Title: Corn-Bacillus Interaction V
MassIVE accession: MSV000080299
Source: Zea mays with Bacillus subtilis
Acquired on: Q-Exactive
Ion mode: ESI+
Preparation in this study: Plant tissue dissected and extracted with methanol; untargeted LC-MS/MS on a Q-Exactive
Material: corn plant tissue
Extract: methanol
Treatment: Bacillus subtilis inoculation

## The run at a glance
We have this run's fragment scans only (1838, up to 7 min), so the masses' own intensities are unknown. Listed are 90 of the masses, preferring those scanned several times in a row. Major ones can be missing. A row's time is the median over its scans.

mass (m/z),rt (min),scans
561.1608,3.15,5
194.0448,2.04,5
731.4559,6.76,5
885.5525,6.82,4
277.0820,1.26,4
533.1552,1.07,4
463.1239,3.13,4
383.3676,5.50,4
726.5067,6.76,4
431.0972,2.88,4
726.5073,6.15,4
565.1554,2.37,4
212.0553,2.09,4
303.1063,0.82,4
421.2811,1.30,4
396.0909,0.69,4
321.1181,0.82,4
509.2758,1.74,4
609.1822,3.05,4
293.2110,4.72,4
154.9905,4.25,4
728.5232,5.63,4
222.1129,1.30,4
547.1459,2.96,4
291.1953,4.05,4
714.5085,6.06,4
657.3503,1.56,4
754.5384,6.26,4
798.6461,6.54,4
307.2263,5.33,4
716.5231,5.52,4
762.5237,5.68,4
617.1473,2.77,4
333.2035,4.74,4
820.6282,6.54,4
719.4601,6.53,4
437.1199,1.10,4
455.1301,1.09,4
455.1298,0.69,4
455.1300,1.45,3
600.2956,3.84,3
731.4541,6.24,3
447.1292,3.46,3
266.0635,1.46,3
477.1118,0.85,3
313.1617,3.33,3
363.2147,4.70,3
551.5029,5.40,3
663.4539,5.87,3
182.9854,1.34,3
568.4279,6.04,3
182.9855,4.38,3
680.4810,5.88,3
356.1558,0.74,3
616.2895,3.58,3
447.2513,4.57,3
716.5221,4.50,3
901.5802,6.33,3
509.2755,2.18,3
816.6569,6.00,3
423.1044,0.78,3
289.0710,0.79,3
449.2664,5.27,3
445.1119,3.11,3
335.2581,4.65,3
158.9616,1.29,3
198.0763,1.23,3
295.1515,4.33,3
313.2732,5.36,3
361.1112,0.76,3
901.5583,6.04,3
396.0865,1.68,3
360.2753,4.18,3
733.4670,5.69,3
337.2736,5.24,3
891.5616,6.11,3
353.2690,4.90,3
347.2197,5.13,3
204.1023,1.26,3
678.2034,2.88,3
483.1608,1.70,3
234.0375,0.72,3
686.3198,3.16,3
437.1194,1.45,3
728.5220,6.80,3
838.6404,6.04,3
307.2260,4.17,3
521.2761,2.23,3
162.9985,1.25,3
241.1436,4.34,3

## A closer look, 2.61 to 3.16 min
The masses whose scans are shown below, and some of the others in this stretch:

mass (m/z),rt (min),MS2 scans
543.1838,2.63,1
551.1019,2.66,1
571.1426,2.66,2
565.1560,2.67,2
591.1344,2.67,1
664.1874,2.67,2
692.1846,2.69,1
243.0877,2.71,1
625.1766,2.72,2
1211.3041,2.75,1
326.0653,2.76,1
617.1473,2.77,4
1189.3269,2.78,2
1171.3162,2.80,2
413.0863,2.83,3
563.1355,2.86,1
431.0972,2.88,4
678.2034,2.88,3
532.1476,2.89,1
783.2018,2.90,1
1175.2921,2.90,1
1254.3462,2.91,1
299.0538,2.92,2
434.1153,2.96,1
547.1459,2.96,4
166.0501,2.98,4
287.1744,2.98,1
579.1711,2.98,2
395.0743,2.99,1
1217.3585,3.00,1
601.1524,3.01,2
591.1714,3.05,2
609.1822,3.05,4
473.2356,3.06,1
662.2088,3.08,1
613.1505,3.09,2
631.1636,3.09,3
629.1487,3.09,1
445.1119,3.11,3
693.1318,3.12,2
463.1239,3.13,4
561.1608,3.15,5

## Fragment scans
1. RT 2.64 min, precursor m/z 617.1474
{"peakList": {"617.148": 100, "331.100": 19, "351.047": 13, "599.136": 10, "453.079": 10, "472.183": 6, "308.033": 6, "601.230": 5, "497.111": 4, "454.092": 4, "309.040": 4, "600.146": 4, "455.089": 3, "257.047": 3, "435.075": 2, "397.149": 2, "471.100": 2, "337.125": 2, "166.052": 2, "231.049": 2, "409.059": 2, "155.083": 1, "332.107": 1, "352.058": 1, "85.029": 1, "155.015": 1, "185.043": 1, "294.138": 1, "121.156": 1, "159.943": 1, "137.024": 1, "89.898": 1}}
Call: Tentatively 2''-O-rhamnosylisoorietin, CC1OC(OC2C(c3c(O)cc4oc(-c5ccc(O)c(O)c5)cc(=O)c4c3O)OC(CO)C(O)C2O)C(O)C(O)C1O or a related isomer (C27H30O15, [M+Na]+). Likely class: Flavonoids.
Peak assignments: 85.029: C4H5O2+; 137.024: C7H5O3+; 185.043: C6H10NaO5+; 231.049: C7H12NaO7+; 309.040: C17H9O6+; 331.100: C12H20NaO9+; 337.125: C15H22NaO7+; 351.047: C17H12NaO7+; 397.149: C19H25O9+; 409.059: C12H18NaO14+; 435.075: C14H20NaO14+; 453.079: C21H18NaO10+; 599.136: C27H28NaO14+; 600.146: C27H29NaO14+•; 617.148: precursor

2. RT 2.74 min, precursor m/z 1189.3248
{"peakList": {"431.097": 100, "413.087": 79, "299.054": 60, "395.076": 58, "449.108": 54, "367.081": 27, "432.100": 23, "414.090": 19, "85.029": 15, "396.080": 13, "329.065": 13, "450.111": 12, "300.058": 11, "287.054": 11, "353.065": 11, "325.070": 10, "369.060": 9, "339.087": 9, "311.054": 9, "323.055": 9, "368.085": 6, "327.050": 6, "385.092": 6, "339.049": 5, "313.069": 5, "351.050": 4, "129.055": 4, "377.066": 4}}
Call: Composition C54H61O30+; not identified further. Likely class: Flavonoids.
Peak assignments: 85.029: C4H5O2+; 129.055: C6H9O3+; 287.054: C15H11O6+; 299.054: C16H11O6+; 311.054: C17H11O6+; 323.055: C18H11O6+; 325.070: C18H13O6+; 327.050: C17H11O7+; 329.065: C17H13O7+; 339.049: C18H11O7+; 339.087: C19H15O6+; 351.050: C19H11O7+; 353.065: C19H13O7+; 367.081: C20H15O7+; 369.060: C19H13O8+; 385.092: C20H17O8+; 395.076: C21H15O8+; 413.087: C21H17O9+; 431.097: C21H19O10+; 449.108: C21H21O11+

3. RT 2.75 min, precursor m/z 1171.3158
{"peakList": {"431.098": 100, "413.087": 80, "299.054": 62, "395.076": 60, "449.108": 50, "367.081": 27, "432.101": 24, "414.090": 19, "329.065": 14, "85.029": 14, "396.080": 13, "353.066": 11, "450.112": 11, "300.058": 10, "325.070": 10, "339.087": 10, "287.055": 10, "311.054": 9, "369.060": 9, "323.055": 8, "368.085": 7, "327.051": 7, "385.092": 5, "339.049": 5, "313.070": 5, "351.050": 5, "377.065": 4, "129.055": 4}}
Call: Composition C54H59O29+; not identified further. Another ion of the same compound would help confirm this.
Peak assignments: 85.029: C4H5O2+; 129.055: C6H9O3+; 287.055: C15H11O6+; 299.054: C16H11O6+; 311.054: C17H11O6+; 313.070: C17H13O6+; 323.055: C18H11O6+; 325.070: C18H13O6+; 327.051: C17H11O7+; 329.065: C17H13O7+; 339.049: C18H11O7+; 339.087: C19H15O6+; 351.050: C19H11O7+; 353.066: C19H13O7+; 367.081: C20H15O7+; 369.060: C19H13O8+; 377.065: C21H13O7+; 385.092: C20H17O8+; 395.076: C21H15O8+; 413.087: C21H17O9+; 431.098: C21H19O10+; 449.108: C21H21O11+

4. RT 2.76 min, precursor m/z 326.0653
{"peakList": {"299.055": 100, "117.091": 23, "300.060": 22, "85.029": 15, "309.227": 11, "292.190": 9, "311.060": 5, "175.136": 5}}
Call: Precursor loses HCN to 299.055. Small ions: 117.091 C6H13O2+, 85.029 C4H5O2+.

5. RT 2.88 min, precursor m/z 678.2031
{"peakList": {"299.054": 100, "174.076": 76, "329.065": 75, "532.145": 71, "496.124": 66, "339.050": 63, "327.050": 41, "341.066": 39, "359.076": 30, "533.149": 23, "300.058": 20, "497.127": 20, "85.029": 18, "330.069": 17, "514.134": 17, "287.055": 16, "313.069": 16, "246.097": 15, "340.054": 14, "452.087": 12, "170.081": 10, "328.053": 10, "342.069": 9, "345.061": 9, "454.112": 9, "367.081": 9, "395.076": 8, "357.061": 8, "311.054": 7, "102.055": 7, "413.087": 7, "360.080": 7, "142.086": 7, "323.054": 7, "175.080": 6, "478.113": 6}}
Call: Likely formula C31H35NO16 ([M+H]+, ion C31H36NO16+).
Peak assignments: 85.029: C4H5O2+; 102.055: C4H8NO2+; 142.086: C7H12NO2+; 170.081: C8H12NO3+; 174.076: C7H12NO4+; 246.097: C10H16NO6+; 287.055: C15H11O6+; 299.054: C16H11O6+; 311.054: C17H11O6+; 323.054: C18H11O6+; 327.050: C17H11O7+; 329.065: C17H13O7+; 339.050: C18H11O7+; 341.066: C18H13O7+; 345.061: C17H13O8+; 357.061: C18H13O8+; 359.076: C18H15O8+; 367.081: C20H15O7+; 395.076: C21H15O8+; 413.087: C21H17O9+; 454.112: C23H20NO9+; 496.124: C25H22NO10+; 514.134: C25H24NO11+; 532.145: C25H26NO12+

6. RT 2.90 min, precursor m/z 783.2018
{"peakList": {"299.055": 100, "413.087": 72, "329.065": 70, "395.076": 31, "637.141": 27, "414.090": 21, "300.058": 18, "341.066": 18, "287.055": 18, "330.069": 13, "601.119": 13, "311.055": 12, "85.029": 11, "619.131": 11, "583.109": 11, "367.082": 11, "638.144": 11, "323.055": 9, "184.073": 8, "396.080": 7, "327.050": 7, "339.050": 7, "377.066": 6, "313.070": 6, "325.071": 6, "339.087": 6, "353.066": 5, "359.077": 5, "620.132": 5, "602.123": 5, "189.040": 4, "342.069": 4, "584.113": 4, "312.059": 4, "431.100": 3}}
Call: Likely formula C34H38O21 ([M+H]+, ion C34H39O21+).
Peak assignments: 85.029: C4H5O2+; 287.055: C15H11O6+; 299.055: C16H11O6+; 311.055: C17H11O6+; 313.070: C17H13O6+; 323.055: C18H11O6+; 325.071: C18H13O6+; 327.050: C17H11O7+; 329.065: C17H13O7+; 339.050: C18H11O7+; 339.087: C19H15O6+; 341.066: C18H13O7+; 353.066: C19H13O7+; 359.077: C18H15O8+; 367.082: C20H15O7+; 377.066: C21H13O7+; 395.076: C21H15O8+; 413.087: C21H17O9+; 601.119: C28H25O15+; 619.131: C28H27O16+; 637.141: C28H29O17+

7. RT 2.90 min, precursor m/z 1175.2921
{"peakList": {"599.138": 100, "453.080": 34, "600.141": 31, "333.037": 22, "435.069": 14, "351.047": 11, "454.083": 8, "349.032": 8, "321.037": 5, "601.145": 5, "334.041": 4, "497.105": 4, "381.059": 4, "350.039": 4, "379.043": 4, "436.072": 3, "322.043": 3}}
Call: Best ion formula, uncertain: C54H56NaO28+. Some main peaks are unassigned, so the spectrum may be mixed.

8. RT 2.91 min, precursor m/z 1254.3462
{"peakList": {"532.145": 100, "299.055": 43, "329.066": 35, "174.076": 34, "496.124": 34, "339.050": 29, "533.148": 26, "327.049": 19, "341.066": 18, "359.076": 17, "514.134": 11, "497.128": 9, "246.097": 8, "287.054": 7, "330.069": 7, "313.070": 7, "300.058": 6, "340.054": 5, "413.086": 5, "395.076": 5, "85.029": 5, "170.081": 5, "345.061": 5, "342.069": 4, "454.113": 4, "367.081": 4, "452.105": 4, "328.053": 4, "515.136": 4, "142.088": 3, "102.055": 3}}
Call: Small ions: 174.076 C7H12NO4+, 170.081 C8H12NO3+, 85.029 C4H5O2+.

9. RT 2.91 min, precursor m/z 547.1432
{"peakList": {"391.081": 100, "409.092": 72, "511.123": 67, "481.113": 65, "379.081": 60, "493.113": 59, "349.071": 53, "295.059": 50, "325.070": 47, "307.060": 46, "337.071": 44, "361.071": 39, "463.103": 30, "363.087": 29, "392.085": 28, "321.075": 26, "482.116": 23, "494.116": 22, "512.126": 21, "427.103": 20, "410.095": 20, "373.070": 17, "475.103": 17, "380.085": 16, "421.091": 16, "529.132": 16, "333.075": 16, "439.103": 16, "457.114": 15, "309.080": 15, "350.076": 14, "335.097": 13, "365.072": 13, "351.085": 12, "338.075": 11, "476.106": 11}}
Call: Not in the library, but it fragments like Isoschaftoside (O=c1cc(-c2ccc(O)cc2)oc2c(C3OC(CO)C(O)C(O)C3O)c(O)c(C3OCC(O)C(O)C3O)c(O)c12) offset by -18.0106 = -H2O. Ion formula C26H27O13+. The scaffold is a hypothesis.
Peak assignments: 295.059: C17H11O5+; 307.060: C18H11O5+; 325.070: C18H13O6+; 333.075: C20H13O5+; 337.071: C19H13O6+; 349.071: C20H13O6+; 351.085: C20H15O6+; 363.087: C21H15O6+; 379.081: C21H15O7+; 409.092: C22H17O8+; 421.091: C23H17O8+; 427.103: C22H19O9+; 439.103: C23H19O9+; 463.103: C25H19O9+; 475.103: C26H19O9+; 481.113: C25H21O10+; 493.113: C26H21O10+; 511.123: C26H23O11+

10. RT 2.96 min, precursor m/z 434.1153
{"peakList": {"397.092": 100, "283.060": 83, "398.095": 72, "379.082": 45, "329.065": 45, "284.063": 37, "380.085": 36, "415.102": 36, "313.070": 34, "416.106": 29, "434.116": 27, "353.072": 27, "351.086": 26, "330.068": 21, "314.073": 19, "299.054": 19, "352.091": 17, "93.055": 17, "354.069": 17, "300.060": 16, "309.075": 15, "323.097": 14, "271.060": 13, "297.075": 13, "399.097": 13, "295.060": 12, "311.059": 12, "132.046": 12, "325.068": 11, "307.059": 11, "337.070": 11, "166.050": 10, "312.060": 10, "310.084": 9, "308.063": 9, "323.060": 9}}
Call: Likely metal adduct ion.

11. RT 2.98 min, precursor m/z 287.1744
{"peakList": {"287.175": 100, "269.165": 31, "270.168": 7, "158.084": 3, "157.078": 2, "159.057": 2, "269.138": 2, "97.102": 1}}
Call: Best ion formula, uncertain: C17H23N2O2+.
Peak assignments: 158.084: C10H10N2+•; 269.165: C17H21N2O+; 287.175: precursor

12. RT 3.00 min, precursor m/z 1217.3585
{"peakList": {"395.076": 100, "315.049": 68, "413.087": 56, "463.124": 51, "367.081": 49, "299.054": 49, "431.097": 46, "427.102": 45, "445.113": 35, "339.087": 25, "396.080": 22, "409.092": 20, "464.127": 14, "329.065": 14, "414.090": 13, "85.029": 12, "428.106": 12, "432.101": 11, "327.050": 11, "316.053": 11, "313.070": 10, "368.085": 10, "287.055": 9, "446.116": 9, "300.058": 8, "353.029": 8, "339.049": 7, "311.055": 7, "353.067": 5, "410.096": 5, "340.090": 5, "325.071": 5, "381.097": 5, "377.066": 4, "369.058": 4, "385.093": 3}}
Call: Composition C56H65O30+; not identified further.
Peak assignments: 85.029: C4H5O2+; 287.055: C15H11O6+; 299.054: C16H11O6+; 311.055: C17H11O6+; 313.070: C17H13O6+; 315.049: C16H11O7+; 325.071: C18H13O6+; 327.050: C17H11O7+; 329.065: C17H13O7+; 339.049: C18H11O7+; 339.087: C19H15O6+; 353.067: C19H13O7+; 367.081: C20H15O7+; 381.097: C21H17O7+; 395.076: C21H15O8+; 409.092: C22H17O8+; 413.087: C21H17O9+; 427.102: C22H19O9+; 431.097: C21H19O10+; 445.113: C22H21O10+; 463.124: C22H23O11+

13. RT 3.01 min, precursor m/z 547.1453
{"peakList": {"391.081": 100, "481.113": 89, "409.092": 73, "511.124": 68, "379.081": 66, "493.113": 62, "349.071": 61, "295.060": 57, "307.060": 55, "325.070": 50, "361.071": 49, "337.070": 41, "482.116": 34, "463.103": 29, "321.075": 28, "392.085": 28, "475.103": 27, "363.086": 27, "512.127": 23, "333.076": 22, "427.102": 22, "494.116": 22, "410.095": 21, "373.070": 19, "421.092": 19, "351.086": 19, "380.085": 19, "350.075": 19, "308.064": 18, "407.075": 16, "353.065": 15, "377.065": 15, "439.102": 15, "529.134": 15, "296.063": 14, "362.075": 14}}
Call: Composition C26H27O13+; not identified further. Likely class: Flavonoids.
Peak assignments: 295.060: C17H11O5+; 307.060: C18H11O5+; 321.075: C19H13O5+; 325.070: C18H13O6+; 333.076: C20H13O5+; 337.070: C19H13O6+; 349.071: C20H13O6+; 351.086: C20H15O6+; 353.065: C19H13O7+; 363.086: C21H15O6+; 379.081: C21H15O7+; 409.092: C22H17O8+; 421.092: C23H17O8+; 427.102: C22H19O9+; 439.102: C23H19O9+; 463.103: C25H19O9+; 475.103: C26H19O9+; 481.113: C25H21O10+; 493.113: C26H21O10+; 511.124: C26H23O11+; 529.134: C26H25O12+

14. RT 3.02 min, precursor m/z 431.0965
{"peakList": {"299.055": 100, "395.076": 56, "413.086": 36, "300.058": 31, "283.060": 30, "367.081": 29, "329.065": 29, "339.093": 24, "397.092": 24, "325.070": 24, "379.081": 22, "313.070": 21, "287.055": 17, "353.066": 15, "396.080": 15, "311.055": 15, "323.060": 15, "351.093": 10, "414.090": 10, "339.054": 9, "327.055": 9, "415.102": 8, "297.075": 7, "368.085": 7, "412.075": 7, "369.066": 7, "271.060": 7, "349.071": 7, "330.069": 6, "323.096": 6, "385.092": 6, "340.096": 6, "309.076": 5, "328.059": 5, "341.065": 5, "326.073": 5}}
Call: Likely formula C21H18O10 ([M+H]+, ion C21H19O10+). Likely class: Flavonoids.
Peak assignments: 271.060: C15H11O5+; 283.060: C16H11O5+; 287.055: C15H11O6+; 297.075: C17H13O5+; 299.055: C16H11O6+; 309.076: C18H13O5+; 311.055: C17H11O6+; 313.070: C17H13O6+; 325.070: C18H13O6+; 329.065: C17H13O7+; 341.065: C18H13O7+; 349.071: C20H13O6+; 353.066: C19H13O7+; 367.081: C20H15O7+; 385.092: C20H17O8+; 395.076: C21H15O8+; 413.086: C21H17O9+
Candidates for C21H18O10 [M+H]+, with the chance of each: 0.12 Derhamnosylmaysin, CC1OC(c2c(O)cc3oc(-c4ccc(O)c(O)c4)cc(=O)c3c2O)C(O)C(O)C1=O; 0.88 other

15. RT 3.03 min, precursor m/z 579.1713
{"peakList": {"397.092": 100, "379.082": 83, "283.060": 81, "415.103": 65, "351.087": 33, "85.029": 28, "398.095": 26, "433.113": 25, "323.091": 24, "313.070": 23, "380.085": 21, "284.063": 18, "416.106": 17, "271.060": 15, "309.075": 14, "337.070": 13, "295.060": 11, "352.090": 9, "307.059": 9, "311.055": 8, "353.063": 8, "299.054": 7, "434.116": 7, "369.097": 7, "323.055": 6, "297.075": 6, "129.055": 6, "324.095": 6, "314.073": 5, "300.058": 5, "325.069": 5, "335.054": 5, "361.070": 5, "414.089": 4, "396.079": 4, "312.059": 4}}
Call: Likely isovitexin 2''-O-rhamnoside, CC1OC(OC2C(c3c(O)cc4oc(-c5ccc(O)cc5)cc(=O)c4c3O)OC(CO)C(O)C2O)C(O)C(O)C1O or a close isomer (C27H30O14, [M+H]+).
Peak assignments: 85.029: C4H5O2+; 129.055: C6H9O3+; 271.060: C15H11O5+; 283.060: C16H11O5+; 295.060: C17H11O5+; 297.075: C17H13O5+; 299.054: C16H11O6+; 307.059: C18H11O5+; 309.075: C18H13O5+; 311.055: C17H11O6+; 313.070: C17H13O6+; 323.055: C18H11O6+; 323.091: C19H15O5+; 337.070: C19H13O6+; 351.087: C20H15O6+; 369.097: C20H17O7+; 397.092: C21H17O8+; 415.103: C21H19O9+; 433.113: C21H21O10+

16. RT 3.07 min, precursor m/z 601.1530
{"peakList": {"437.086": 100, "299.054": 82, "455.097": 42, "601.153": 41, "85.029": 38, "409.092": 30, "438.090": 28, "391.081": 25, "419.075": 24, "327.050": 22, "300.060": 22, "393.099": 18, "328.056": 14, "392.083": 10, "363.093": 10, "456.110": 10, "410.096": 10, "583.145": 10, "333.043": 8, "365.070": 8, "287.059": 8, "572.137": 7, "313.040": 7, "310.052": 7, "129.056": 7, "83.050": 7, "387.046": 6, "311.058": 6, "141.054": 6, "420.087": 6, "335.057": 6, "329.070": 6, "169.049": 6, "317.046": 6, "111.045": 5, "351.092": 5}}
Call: Elutes with scan 15, and the two masses fit one molecule, C27H30O14, as [M+H]+ there and [M+Na]+ here. That would make the ion C27H30NaO14+.
Peak assignments: 83.050: C5H7O+; 85.029: C4H5O2+; 141.054: C7H9O3+; 169.049: C8H9O4+; 299.054: C16H11O6+; 311.058: C8H16NaO11+; 313.040: C9H13O12+; 327.050: C17H11O7+; 328.056: C15H13NaO7+•; 329.070: C8H18NaO12+; 333.043: C10H14NaO11+; 351.092: C13H19O11+; 363.093: C14H19O11+; 365.070: C11H18NaO12+; 409.092: C22H17O8+; 419.075: C21H16NaO8+; 583.145: C27H28NaO13+; 601.153: precursor

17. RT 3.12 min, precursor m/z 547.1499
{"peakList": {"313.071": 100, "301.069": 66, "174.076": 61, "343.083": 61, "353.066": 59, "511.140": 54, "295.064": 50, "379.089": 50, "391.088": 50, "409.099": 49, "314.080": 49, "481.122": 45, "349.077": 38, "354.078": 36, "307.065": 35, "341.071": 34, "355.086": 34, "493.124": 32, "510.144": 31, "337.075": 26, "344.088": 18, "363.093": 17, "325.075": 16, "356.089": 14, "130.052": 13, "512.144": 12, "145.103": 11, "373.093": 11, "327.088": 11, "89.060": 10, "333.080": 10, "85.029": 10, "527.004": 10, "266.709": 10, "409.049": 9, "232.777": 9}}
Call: Small ions: 174.076 C7H12NO4+, 89.060 C4H9O2+.

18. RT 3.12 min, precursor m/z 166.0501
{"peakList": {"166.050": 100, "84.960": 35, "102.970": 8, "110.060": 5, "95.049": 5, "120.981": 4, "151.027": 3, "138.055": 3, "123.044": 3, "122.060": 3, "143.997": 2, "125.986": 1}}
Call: Likely calcium adduct ion: CaC2H12N3O3+.

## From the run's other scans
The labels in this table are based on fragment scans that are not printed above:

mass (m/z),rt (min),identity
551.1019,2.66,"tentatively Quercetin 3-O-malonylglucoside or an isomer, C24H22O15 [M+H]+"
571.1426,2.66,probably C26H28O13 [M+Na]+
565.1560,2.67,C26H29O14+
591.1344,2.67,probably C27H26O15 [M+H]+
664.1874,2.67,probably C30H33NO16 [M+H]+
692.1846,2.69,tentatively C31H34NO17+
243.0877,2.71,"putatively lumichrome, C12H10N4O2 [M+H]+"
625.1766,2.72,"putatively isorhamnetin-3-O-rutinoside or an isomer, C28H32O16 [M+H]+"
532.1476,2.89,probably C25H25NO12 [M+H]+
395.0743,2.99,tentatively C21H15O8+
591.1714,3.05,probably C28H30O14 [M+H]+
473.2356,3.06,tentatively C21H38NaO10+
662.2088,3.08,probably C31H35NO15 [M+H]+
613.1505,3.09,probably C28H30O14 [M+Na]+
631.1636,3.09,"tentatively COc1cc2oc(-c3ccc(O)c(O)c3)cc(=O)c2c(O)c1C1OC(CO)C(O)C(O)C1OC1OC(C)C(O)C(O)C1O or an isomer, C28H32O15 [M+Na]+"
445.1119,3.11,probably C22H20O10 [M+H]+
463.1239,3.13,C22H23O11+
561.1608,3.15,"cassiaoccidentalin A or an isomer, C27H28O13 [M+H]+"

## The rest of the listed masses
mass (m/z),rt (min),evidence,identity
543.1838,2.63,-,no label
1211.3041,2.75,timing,probably [2M+Na]+ of the molecule that gives 617.1473 (tentatively 2''-O-rhamnosylisoorietin or an isomer)
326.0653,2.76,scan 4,no label
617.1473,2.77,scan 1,"tentatively 2''-O-rhamnosylisoorietin or an isomer, C27H30O15 [M+Na]+"
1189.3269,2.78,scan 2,C54H61O30+
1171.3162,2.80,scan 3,probably C54H59O29+
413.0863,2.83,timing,probably [M+H-H2O]+ of the molecule that gives 431.0972 (C21H18O10)
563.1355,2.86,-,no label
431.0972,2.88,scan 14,probably C21H18O10 [M+H]+
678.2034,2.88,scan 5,probably C31H35NO16 [M+H]+
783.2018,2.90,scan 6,probably C34H38O21 [M+H]+
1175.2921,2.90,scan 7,tentatively C54H56NaO28+ (the spectrum may be mixed)
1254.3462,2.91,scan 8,no label
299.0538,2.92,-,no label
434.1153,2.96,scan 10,probably a metal adduct ion
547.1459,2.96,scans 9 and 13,C26H27O13+
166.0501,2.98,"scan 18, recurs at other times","probably a calcium adduct ion (perhaps background, or a peak's tail)"
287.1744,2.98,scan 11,tentatively C17H23N2O2+
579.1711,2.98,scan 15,"likely isovitexin 2''-O-rhamnoside or an isomer, C27H30O14 [M+H]+"
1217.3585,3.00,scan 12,C56H65O30+
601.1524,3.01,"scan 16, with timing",probably [M+Na]+ of the molecule that gives 579.1711 (likely isovitexin 2''-O-rhamnoside or an isomer)
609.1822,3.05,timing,probably [M+H]+ of the molecule that gives 631.1636 (C28H32O15)
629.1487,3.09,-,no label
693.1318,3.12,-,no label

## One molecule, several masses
- At 2.77 min, 2 masses probably come from one molecule, tentatively 2''-O-rhamnosylisoorietin or an isomer (C27H30O15): 617.1473 [M+Na]+ and 1211.3041 [2M+Na]+.
- At 2.88 min, 2 masses probably come from one molecule, C21H18O10: 431.0972 [M+H]+ and 413.0863 [M+H-H2O]+.
- At 2.98 min, 2 masses probably come from one molecule, likely isovitexin 2''-O-rhamnoside or an isomer (C27H30O14): 579.1711 [M+H]+ and 601.1524 [M+Na]+.
- At 3.09 min, 2 masses probably come from one molecule, tentatively COc1cc2oc(-c3ccc(O)c(O)c3)cc(=O)c2c(O)c1C1OC(CO)C(O)C(O)C1OC1OC(C)C(O)C(O)C1O or an isomer (C28H32O15): 631.1636 [M+Na]+ and 609.1822 [M+H]+.